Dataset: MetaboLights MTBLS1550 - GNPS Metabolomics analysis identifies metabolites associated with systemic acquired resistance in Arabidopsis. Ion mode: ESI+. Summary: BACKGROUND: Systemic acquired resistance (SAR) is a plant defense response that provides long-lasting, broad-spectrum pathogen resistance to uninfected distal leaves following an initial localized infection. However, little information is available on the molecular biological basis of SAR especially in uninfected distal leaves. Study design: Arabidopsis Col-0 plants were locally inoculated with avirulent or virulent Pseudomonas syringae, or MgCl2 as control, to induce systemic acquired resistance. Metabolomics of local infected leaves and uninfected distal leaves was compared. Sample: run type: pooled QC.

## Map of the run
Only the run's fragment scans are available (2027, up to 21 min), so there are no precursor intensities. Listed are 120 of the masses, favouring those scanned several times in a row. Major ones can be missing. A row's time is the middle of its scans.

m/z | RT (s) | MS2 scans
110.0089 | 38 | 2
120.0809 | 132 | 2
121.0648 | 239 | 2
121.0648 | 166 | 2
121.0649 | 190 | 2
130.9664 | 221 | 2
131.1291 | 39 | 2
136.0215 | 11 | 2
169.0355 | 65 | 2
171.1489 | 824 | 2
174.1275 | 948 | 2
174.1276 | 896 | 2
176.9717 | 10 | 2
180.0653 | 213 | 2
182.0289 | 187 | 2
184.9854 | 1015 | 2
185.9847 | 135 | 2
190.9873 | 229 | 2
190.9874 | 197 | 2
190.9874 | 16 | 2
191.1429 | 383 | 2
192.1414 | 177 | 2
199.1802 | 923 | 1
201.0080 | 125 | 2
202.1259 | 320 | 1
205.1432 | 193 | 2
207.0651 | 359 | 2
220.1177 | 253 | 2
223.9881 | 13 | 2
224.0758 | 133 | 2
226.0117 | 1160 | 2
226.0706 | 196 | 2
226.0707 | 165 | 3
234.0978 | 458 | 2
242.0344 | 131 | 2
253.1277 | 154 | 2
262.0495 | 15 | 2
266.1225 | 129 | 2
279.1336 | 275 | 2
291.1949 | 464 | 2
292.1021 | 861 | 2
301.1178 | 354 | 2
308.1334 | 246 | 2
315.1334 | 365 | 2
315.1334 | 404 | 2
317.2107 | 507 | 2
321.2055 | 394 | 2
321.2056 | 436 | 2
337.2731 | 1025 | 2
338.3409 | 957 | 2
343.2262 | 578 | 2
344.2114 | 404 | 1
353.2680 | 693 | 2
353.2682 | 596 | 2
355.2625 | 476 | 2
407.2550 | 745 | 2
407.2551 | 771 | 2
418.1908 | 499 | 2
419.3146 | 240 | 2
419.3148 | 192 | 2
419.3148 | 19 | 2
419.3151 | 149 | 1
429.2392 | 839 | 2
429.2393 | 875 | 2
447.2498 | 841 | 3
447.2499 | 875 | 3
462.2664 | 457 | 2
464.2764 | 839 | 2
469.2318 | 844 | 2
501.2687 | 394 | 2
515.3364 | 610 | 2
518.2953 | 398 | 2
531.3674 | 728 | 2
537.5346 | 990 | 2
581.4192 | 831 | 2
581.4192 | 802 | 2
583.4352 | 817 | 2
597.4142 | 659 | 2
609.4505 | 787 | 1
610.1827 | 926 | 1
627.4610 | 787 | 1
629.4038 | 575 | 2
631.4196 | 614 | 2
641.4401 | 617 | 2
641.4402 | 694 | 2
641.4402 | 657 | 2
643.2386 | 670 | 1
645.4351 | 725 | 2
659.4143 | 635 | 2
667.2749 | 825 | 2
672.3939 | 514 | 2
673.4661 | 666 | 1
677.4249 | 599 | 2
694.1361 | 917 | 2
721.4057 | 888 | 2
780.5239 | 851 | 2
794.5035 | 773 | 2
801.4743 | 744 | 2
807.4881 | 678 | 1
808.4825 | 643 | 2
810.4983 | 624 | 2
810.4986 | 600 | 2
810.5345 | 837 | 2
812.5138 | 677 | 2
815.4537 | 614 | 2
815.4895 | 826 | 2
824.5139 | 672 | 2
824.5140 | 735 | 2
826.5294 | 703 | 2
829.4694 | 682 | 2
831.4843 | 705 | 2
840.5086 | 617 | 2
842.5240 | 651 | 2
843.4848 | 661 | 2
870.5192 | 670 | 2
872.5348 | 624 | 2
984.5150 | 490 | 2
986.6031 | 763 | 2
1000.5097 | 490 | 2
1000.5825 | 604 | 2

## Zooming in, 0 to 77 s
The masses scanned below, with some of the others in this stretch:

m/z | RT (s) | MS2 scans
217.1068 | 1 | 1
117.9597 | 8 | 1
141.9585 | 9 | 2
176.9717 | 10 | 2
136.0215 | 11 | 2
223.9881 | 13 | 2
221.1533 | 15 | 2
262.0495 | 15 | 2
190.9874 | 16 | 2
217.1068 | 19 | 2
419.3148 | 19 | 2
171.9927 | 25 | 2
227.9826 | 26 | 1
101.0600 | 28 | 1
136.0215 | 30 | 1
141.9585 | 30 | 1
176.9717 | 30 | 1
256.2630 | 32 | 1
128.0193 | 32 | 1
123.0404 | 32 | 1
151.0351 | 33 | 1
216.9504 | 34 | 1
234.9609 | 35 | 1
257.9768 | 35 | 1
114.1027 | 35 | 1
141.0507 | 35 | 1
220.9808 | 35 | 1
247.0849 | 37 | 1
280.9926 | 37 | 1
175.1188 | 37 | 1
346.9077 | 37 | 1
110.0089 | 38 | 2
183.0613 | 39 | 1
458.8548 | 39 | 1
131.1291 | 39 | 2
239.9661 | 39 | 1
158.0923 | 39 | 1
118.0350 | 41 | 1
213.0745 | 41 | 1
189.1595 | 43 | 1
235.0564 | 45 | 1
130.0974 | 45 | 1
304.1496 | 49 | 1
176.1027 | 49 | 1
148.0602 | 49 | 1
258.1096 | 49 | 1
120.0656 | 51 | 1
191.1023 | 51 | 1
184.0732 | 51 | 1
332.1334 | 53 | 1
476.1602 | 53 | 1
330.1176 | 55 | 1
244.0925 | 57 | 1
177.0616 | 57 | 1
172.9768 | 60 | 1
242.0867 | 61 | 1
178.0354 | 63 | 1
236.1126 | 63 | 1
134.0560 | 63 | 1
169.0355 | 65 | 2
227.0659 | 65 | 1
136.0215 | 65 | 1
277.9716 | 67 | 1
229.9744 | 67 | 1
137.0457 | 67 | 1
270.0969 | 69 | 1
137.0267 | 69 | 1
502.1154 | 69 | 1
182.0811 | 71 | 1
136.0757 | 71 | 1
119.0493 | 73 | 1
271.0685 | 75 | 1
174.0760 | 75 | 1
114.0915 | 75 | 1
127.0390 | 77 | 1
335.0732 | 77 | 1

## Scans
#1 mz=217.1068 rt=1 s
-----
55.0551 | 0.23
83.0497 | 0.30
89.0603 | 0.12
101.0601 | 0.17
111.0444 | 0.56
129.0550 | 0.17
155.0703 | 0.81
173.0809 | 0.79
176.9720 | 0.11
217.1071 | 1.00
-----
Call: The ion is C10H17O5+.
Assigned peaks: 55.0551: C4H7+ | 83.0497: C5H7O+ | 89.0603: C4H9O2+ | 101.0601: C5H9O2+ | 111.0444: C6H7O2+ | 129.0550: C6H9O3+ loss of C4H8O2 | 155.0703: C8H11O3+ loss of C2H6O2 | 173.0809: C8H13O4+ loss of C2H4O | 217.1071: C10H17O5+ precursor

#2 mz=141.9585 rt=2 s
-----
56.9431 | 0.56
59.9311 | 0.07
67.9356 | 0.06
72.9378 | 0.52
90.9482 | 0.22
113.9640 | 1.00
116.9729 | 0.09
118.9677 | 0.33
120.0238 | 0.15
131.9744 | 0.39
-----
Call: Reads as inorganic or metal-containing ion.

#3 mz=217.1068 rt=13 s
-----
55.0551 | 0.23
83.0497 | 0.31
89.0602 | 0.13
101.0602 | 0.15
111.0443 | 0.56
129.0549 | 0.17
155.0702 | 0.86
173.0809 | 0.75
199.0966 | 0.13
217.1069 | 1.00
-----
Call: The ion is C10H17O5+.
Assigned peaks: 55.0551: C4H7+ | 83.0497: C5H7O+ | 89.0602: C4H9O2+ | 101.0602: C5H9O2+ | 111.0443: C6H7O2+ | 129.0549: C6H9O3+ loss of C4H8O2 | 155.0702: C8H11O3+ loss of C2H6O2 | 173.0809: C8H13O4+ loss of C2H4O | 199.0966: C10H15O4+ loss of H2O | 217.1069: C10H17O5+ precursor

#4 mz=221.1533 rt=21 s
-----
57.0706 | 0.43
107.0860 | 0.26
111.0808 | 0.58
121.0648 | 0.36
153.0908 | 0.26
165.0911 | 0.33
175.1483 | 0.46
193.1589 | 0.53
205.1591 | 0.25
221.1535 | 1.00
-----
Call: The ion is C14H21O2+.
Assigned peaks: 57.0706: C4H9+ | 107.0860: C8H11+ | 111.0808: C7H11O+ | 121.0648: C8H9O+ | 153.0908: C9H13O2+ loss of C5H8 | 165.0911: C10H13O2+ loss of C4H8 | 175.1483: C13H19+ loss of CH2O2 | 193.1589: C13H21O+ loss of CO | 221.1535: C14H21O2+ precursor

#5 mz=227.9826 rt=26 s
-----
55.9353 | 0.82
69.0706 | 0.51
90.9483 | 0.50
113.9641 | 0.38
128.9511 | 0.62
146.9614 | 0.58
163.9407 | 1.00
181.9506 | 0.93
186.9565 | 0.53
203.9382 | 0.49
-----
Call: Reads as inorganic or metal-containing ion.

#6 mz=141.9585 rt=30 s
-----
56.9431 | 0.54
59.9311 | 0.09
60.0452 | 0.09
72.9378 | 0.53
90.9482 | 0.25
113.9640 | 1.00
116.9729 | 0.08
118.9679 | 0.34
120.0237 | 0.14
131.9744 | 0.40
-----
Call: Reads as inorganic or metal-containing ion.

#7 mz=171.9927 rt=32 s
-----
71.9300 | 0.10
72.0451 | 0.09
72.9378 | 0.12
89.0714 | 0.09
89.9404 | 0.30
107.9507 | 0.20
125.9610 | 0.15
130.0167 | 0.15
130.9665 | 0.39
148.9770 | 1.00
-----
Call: Reads as inorganic or metal-containing ion.

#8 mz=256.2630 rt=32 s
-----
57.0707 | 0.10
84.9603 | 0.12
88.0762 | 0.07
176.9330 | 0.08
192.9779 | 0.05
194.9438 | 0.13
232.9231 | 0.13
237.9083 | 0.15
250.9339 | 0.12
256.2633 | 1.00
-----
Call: Tentative composition C16H34NO+.

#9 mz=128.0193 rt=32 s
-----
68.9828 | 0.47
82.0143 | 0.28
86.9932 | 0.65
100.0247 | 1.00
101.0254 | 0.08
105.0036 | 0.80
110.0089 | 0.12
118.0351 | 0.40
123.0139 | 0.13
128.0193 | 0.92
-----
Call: Likely magnesium adduct ion: MgC3H6NO3+.

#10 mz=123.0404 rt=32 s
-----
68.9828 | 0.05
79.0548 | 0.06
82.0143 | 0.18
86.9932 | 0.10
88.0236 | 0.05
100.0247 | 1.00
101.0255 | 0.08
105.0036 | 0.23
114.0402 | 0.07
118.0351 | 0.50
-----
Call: Likely magnesium adduct ion: MgC4H7N2O+.

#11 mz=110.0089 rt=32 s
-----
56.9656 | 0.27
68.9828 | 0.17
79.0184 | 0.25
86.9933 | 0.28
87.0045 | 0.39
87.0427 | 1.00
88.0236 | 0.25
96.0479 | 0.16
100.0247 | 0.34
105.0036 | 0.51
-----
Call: Likely magnesium adduct ion: MgC3H4NO2+. This scan alone may not settle the call.

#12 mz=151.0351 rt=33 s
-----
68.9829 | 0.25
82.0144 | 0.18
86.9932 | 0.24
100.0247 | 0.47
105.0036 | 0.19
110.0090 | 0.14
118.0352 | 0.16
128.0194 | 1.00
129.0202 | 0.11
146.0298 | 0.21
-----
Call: Likely magnesium adduct ion: MgC5H7N2O2+.

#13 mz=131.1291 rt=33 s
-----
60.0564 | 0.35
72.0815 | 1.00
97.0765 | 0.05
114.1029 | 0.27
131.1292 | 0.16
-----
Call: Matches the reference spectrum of Agmatine. Formula C5H14N4, ion [M+H]+, structure N=C(N)NCCCCN.
Assigned peaks: 72.0815: C4H10N+ loss of CH5N3 | 114.1029: C5H12N3+ loss of NH3 | 131.1292: C5H15N4+ precursor

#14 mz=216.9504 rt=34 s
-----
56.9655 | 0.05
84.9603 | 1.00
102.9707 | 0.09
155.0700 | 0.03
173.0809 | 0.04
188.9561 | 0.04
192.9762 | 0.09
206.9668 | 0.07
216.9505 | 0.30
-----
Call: Reads as inorganic or metal-containing ion.

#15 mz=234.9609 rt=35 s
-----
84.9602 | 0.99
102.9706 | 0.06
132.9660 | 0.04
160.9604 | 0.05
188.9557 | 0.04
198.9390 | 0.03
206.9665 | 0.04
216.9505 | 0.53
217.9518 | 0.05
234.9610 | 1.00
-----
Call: Reads as inorganic or metal-containing ion.

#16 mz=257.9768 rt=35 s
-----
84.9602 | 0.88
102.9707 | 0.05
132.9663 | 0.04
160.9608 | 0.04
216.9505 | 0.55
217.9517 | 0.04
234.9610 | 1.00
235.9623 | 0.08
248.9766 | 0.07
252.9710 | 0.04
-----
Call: Reads as inorganic or metal-containing ion.

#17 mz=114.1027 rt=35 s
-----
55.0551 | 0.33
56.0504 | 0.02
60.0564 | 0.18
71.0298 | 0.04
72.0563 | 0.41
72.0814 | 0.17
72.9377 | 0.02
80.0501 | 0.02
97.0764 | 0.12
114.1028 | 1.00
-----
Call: Comes out with scan 13, and the two masses fit one molecule, C5H14N4, as [M+H]+ there and [M+H-NH3]+ here. That would make the ion C5H12N3+.
Assigned peaks: 55.0551: C4H7+ loss of CH5N3 | 56.0504: C3H6N+ loss of C2H6N2 | 72.0814: C4H10N+ loss of CH2N2 | 97.0764: C5H9N2+ loss of NH3 | 114.1028: C5H12N3+ precursor
Structure candidates for C5H11N3 [M+H]+, most likely first: 2-but-3-enylguanidine, C=CCCN=C(N)N (42%) | none of these (58%)

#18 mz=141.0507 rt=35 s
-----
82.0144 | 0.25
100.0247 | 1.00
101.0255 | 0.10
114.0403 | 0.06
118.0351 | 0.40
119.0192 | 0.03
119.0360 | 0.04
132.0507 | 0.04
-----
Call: Likely magnesium adduct ion: MgC4H9N2O2+.

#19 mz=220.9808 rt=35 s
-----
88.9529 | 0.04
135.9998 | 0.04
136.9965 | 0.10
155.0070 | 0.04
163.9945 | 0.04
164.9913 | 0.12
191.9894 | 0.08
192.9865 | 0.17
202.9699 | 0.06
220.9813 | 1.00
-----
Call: Losses from the precursor: H2O to 202.9699, CO to 192.9865.

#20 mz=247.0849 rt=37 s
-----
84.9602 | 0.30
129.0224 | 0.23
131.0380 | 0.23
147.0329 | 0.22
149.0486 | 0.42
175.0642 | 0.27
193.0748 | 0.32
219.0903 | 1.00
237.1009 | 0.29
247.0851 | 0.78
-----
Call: Likely calcium adduct ion: CaC9H19O5+.

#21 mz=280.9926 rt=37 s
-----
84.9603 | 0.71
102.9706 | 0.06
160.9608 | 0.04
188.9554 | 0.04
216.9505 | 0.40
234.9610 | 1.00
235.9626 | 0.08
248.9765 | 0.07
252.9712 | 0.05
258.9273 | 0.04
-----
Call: Reads as inorganic or metal-containing ion.

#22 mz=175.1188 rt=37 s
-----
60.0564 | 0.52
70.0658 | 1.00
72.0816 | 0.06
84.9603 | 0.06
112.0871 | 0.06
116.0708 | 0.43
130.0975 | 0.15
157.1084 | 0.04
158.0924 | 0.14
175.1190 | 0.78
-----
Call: [M+H]+, C6H14N4O2, N=C(N)NCCCC(N)C(=O)O, Arginine [level 2]. (Carboxylic acids and derivatives).
Assigned peaks: 70.0658: C4H8N+ | 72.0816: C4H10N+ | 112.0871: C5H10N3+ loss of CH5NO2 | 116.0708: C5H10NO2+ loss of CH5N3 | 130.0975: C5H12N3O+ loss of CH3NO | 158.0924: C6H12N3O2+ loss of NH3 | 175.1190: C6H15N4O2+ precursor

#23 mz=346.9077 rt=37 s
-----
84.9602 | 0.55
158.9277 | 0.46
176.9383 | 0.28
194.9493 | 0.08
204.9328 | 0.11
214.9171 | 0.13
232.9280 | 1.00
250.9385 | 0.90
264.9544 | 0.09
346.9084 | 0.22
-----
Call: Reads as inorganic or metal-containing ion.

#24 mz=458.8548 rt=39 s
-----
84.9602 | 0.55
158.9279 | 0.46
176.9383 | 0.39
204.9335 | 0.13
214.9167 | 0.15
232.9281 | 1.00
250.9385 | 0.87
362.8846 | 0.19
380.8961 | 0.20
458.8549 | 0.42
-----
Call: Reads as inorganic or metal-containing ion.

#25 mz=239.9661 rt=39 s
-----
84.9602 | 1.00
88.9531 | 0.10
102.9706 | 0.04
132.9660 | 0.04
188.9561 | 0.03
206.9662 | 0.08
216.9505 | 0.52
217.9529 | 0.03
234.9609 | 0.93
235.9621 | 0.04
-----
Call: Reads as inorganic or metal-containing ion.

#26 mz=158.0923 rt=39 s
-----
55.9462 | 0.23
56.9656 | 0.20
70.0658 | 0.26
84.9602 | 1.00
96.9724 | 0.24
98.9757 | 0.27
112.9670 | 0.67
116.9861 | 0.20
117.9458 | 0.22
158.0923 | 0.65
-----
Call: Appears at about the same time as scan 22, and together they fit one molecule, C6H14N4O2, as [M+H]+ there and [M+H-NH3]+ here. The ion is then C6H12N3O2+.

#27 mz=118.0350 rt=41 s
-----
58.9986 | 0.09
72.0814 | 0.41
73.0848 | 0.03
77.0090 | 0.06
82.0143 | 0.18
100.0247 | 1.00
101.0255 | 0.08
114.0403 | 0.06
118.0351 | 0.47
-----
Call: Likely magnesium adduct ion: MgC2H8NO3+.

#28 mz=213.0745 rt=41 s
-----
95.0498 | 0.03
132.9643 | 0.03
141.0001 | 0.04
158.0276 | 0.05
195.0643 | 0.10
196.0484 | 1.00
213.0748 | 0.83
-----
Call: Comes out with scan 22, and the two masses fit one molecule, C6H14N4O2, as [M+H]+ there and [M+K]+ here. [M+K]+ of C6H14N4O2; best candidate, uncertain: Arginine, NC(N)=NCCCC(N)C(=O)O. Likely class: Carboxylic acids and derivatives. This ion alone may not settle the call.
Assigned peaks: 195.0643: C6H12KN4O+ loss of H2O | 196.0484: C6H11KN3O2+ loss of NH3 | 213.0748: C6H14KN4O2+ precursor

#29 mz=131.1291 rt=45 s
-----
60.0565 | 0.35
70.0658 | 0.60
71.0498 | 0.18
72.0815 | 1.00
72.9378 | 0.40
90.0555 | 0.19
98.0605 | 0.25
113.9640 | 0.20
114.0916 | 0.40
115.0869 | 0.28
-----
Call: [M+H]+ of C5H14N4; best candidate, uncertain: Agmatine, N=C(N)NCCCCN.

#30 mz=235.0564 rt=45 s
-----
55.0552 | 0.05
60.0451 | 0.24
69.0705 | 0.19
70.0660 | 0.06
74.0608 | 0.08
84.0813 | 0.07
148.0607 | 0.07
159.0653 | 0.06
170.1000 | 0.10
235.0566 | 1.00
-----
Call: Fragments with one fitting formula: 148.0607 C5H10NO4+, 69.0705 C5H9+.

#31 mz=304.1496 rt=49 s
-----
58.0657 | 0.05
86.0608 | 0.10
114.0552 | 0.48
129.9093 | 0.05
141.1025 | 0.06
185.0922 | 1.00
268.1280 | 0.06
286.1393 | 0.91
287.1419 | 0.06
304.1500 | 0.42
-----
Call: Likely Nicotianamine, NC(CCNC(CCN1CCC1C(=O)O)C(=O)O)C(=O)O (C12H21N3O6, [M+H]+). Likely class: Carboxylic acids and derivatives.
Assigned peaks: 58.0657: C3H8N+ | 86.0608: C4H8NO+ | 114.0552: C5H8NO2+ | 141.1025: C7H13N2O+ | 185.0922: C8H13N2O3+ | 304.1500: C12H22N3O6+ precursor
Structure candidates for C12H21N3O6 [M+H]+, most likely first: Nicotianamine, NC(CCNC(CCN1CCC1C(=O)O)C(=O)O)C(=O)O (74%) | none of these (26%)

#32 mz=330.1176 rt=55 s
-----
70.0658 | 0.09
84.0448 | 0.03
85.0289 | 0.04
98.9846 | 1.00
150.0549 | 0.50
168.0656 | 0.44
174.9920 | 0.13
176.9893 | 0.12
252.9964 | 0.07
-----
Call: C14H20NO8+; most likely C14H19NO8 as [M+H]+. No structure assigned. Much of the strong signal is not assigned to this ion.

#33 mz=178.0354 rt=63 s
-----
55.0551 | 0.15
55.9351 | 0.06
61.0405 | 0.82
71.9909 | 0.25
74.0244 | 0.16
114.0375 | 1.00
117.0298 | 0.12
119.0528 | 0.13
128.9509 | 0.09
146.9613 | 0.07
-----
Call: [M+H]+ of C6H11NOS2; best candidate, uncertain: sulforaphane, C[S+]([O-])CCCCN=C=S. Likely class: Sulfoxides.
Assigned peaks: 55.0551: C4H7+ | 71.9909: C2H2NS+ | 114.0375: C5H8NS+ loss of CH4OS | 119.0528: C5H11OS+ loss of CHNS
Structure candidates for C6H11NOS2 [M+H]+, most likely first: sulforaphane, C[S+]([O-])CCCCN=C=S (67%) | none of these (33%)

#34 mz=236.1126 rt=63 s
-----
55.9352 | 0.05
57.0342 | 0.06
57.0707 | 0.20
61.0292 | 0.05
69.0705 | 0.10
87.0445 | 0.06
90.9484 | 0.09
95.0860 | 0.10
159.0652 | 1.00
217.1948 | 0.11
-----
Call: Tentative composition C9H18NO6+.
Assigned peaks: 57.0342: C3H5O+ | 57.0707: C4H9+ | 61.0292: C2H5O2+ | 69.0705: C5H9+ | 87.0445: C4H7O2+ | 95.0860: C7H11+ | 159.0652: C7H11O4+ loss of C2H7NO2

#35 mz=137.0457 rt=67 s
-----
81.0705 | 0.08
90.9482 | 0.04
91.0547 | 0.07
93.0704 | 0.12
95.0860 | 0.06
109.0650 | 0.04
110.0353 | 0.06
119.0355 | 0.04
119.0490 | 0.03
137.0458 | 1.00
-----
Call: The ion is C5H5N4O+.

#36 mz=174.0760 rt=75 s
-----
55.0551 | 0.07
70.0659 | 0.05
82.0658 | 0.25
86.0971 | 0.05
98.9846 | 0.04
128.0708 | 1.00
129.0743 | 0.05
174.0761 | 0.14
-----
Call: C7H12NO4+; most likely C7H11NO4 as [M+H]+. No structure assigned.
Assigned peaks: 55.0551: C4H7+ | 70.0659: C4H8N+ | 82.0658: C5H8N+ loss of C2H4O4 | 86.0971: C5H12N+ loss of C2O4 | 128.0708: C6H10NO2+ loss of CH2O2 | 174.0761: C7H12NO4+ precursor
Structure candidates for C7H11NO4 [M+H]+, most likely first: ACPD, NC1(C(=O)O)CCC(C(=O)O)C1 (7%) | 3-methylpyrrolidine-2,5-dicarboxylic acid, CC1CC(C(=O)O)NC1C(=O)O (3%) | CC1(C(=O)O)CCC(C(=O)O)N1 (in silico) (3%) | none of these (87%)

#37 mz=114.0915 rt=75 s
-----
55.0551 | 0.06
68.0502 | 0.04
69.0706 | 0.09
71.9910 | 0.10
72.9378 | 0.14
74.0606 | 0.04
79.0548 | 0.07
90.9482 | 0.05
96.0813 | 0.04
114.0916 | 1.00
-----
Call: The ion is C6H12NO+.
Assigned peaks: 55.0551: C4H7+ loss of C2H5NO | 68.0502: C4H6N+ loss of C2H6O | 69.0706: C5H9+ loss of CH3NO | 74.0606: C3H8NO+ loss of C3H4 | 79.0548: C6H7+ loss of H2O + NH3 | 96.0813: C6H10N+ loss of H2O | 114.0916: C6H12NO+ precursor

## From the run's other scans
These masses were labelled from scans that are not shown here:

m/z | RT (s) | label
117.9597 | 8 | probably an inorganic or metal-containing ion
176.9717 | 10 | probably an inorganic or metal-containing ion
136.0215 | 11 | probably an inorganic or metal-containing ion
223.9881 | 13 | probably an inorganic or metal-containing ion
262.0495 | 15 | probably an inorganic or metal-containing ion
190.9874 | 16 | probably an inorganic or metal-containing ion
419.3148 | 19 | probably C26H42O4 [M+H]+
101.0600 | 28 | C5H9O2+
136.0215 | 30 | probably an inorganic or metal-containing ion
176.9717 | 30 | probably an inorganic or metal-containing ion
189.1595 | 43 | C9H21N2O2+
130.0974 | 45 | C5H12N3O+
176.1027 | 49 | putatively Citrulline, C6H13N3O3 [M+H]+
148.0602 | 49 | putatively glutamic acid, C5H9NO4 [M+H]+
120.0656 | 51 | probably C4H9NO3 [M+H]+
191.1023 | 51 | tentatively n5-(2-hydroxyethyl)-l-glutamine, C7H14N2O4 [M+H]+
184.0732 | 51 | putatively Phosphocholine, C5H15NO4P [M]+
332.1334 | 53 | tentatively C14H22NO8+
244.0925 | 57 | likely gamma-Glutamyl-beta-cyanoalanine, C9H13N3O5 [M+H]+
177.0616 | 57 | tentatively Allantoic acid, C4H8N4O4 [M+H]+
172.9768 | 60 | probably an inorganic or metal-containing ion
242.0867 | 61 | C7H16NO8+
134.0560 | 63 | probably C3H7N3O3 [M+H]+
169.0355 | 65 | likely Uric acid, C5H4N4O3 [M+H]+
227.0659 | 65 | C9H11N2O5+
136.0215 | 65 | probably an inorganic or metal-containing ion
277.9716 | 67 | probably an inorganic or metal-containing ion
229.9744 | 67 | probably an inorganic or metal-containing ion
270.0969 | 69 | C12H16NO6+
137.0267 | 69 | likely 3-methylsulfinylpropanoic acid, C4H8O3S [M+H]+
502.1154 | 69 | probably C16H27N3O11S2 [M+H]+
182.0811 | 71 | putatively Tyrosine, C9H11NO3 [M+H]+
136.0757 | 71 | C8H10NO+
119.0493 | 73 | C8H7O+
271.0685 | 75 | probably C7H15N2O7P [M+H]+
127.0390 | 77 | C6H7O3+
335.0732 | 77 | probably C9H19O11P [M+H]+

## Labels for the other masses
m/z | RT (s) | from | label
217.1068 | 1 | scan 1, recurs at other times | C10H17O5+ (perhaps background, or a peak's tail)
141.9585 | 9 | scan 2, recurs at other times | probably an inorganic or metal-containing ion (perhaps background, or a peak's tail)
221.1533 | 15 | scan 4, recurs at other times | C14H21O2+ (perhaps background, or a peak's tail)
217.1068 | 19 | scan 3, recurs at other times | C10H17O5+ (perhaps background, or a peak's tail)
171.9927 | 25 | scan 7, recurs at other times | probably an inorganic or metal-containing ion (perhaps background, or a peak's tail)
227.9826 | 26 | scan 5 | probably an inorganic or metal-containing ion
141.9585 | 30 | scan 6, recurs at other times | probably an inorganic or metal-containing ion (perhaps background, or a peak's tail)
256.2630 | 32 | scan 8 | tentatively C16H34NO+
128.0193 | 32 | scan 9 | probably a magnesium adduct ion
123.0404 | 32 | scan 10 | probably a magnesium adduct ion
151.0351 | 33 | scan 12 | probably a magnesium adduct ion
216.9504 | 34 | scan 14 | probably an inorganic or metal-containing ion
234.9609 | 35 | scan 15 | probably an inorganic or metal-containing ion
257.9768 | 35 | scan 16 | probably an inorganic or metal-containing ion
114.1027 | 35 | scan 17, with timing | probably [M+H-NH3]+ of the molecule that gives 131.1291 (putatively Agmatine)
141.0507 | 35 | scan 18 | probably a magnesium adduct ion
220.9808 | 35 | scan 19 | not assigned
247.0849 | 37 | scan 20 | probably a calcium adduct ion
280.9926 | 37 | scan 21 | probably an inorganic or metal-containing ion
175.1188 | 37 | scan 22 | putatively Arginine, C6H14N4O2 [M+H]+
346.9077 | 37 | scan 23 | probably an inorganic or metal-containing ion
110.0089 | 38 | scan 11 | probably a magnesium adduct ion
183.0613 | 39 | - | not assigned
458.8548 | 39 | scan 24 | probably an inorganic or metal-containing ion
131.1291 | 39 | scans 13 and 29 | putatively Agmatine, C5H14N4 [M+H]+
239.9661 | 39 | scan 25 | probably an inorganic or metal-containing ion
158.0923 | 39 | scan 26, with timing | probably [M+H-NH3]+ of the molecule that gives 175.1188 (putatively Arginine)
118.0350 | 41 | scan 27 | probably a magnesium adduct ion
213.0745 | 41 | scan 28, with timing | probably [M+K]+ of the molecule that gives 175.1188 (putatively Arginine)
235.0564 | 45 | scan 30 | not assigned
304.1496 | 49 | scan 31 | likely Nicotianamine, C12H21N3O6 [M+H]+
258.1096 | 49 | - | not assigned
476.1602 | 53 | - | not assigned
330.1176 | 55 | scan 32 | probably C14H19NO8 [M+H]+ (the spectrum may be mixed)
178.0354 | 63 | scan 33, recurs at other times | tentatively sulforaphane, C6H11NOS2 [M+H]+ (perhaps background, or a peak's tail)
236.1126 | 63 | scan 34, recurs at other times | tentatively C9H18NO6+ (perhaps background, or a peak's tail)
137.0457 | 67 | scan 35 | probably C5H5N4O+
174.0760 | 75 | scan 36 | probably C7H11NO4 [M+H]+
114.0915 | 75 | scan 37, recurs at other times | C6H12NO+ (perhaps background, or a peak's tail)

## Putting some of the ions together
- At 37 s, 3 masses probably come from one molecule, putatively Arginine (C6H14N4O2): 175.1188 [M+H]+, 213.0745 [M+K]+ and 158.0923 [M+H-NH3]+.
- At 39 s, 2 masses probably come from one molecule, putatively Agmatine (C5H14N4): 131.1291 [M+H]+ and 114.1027 [M+H-NH3]+.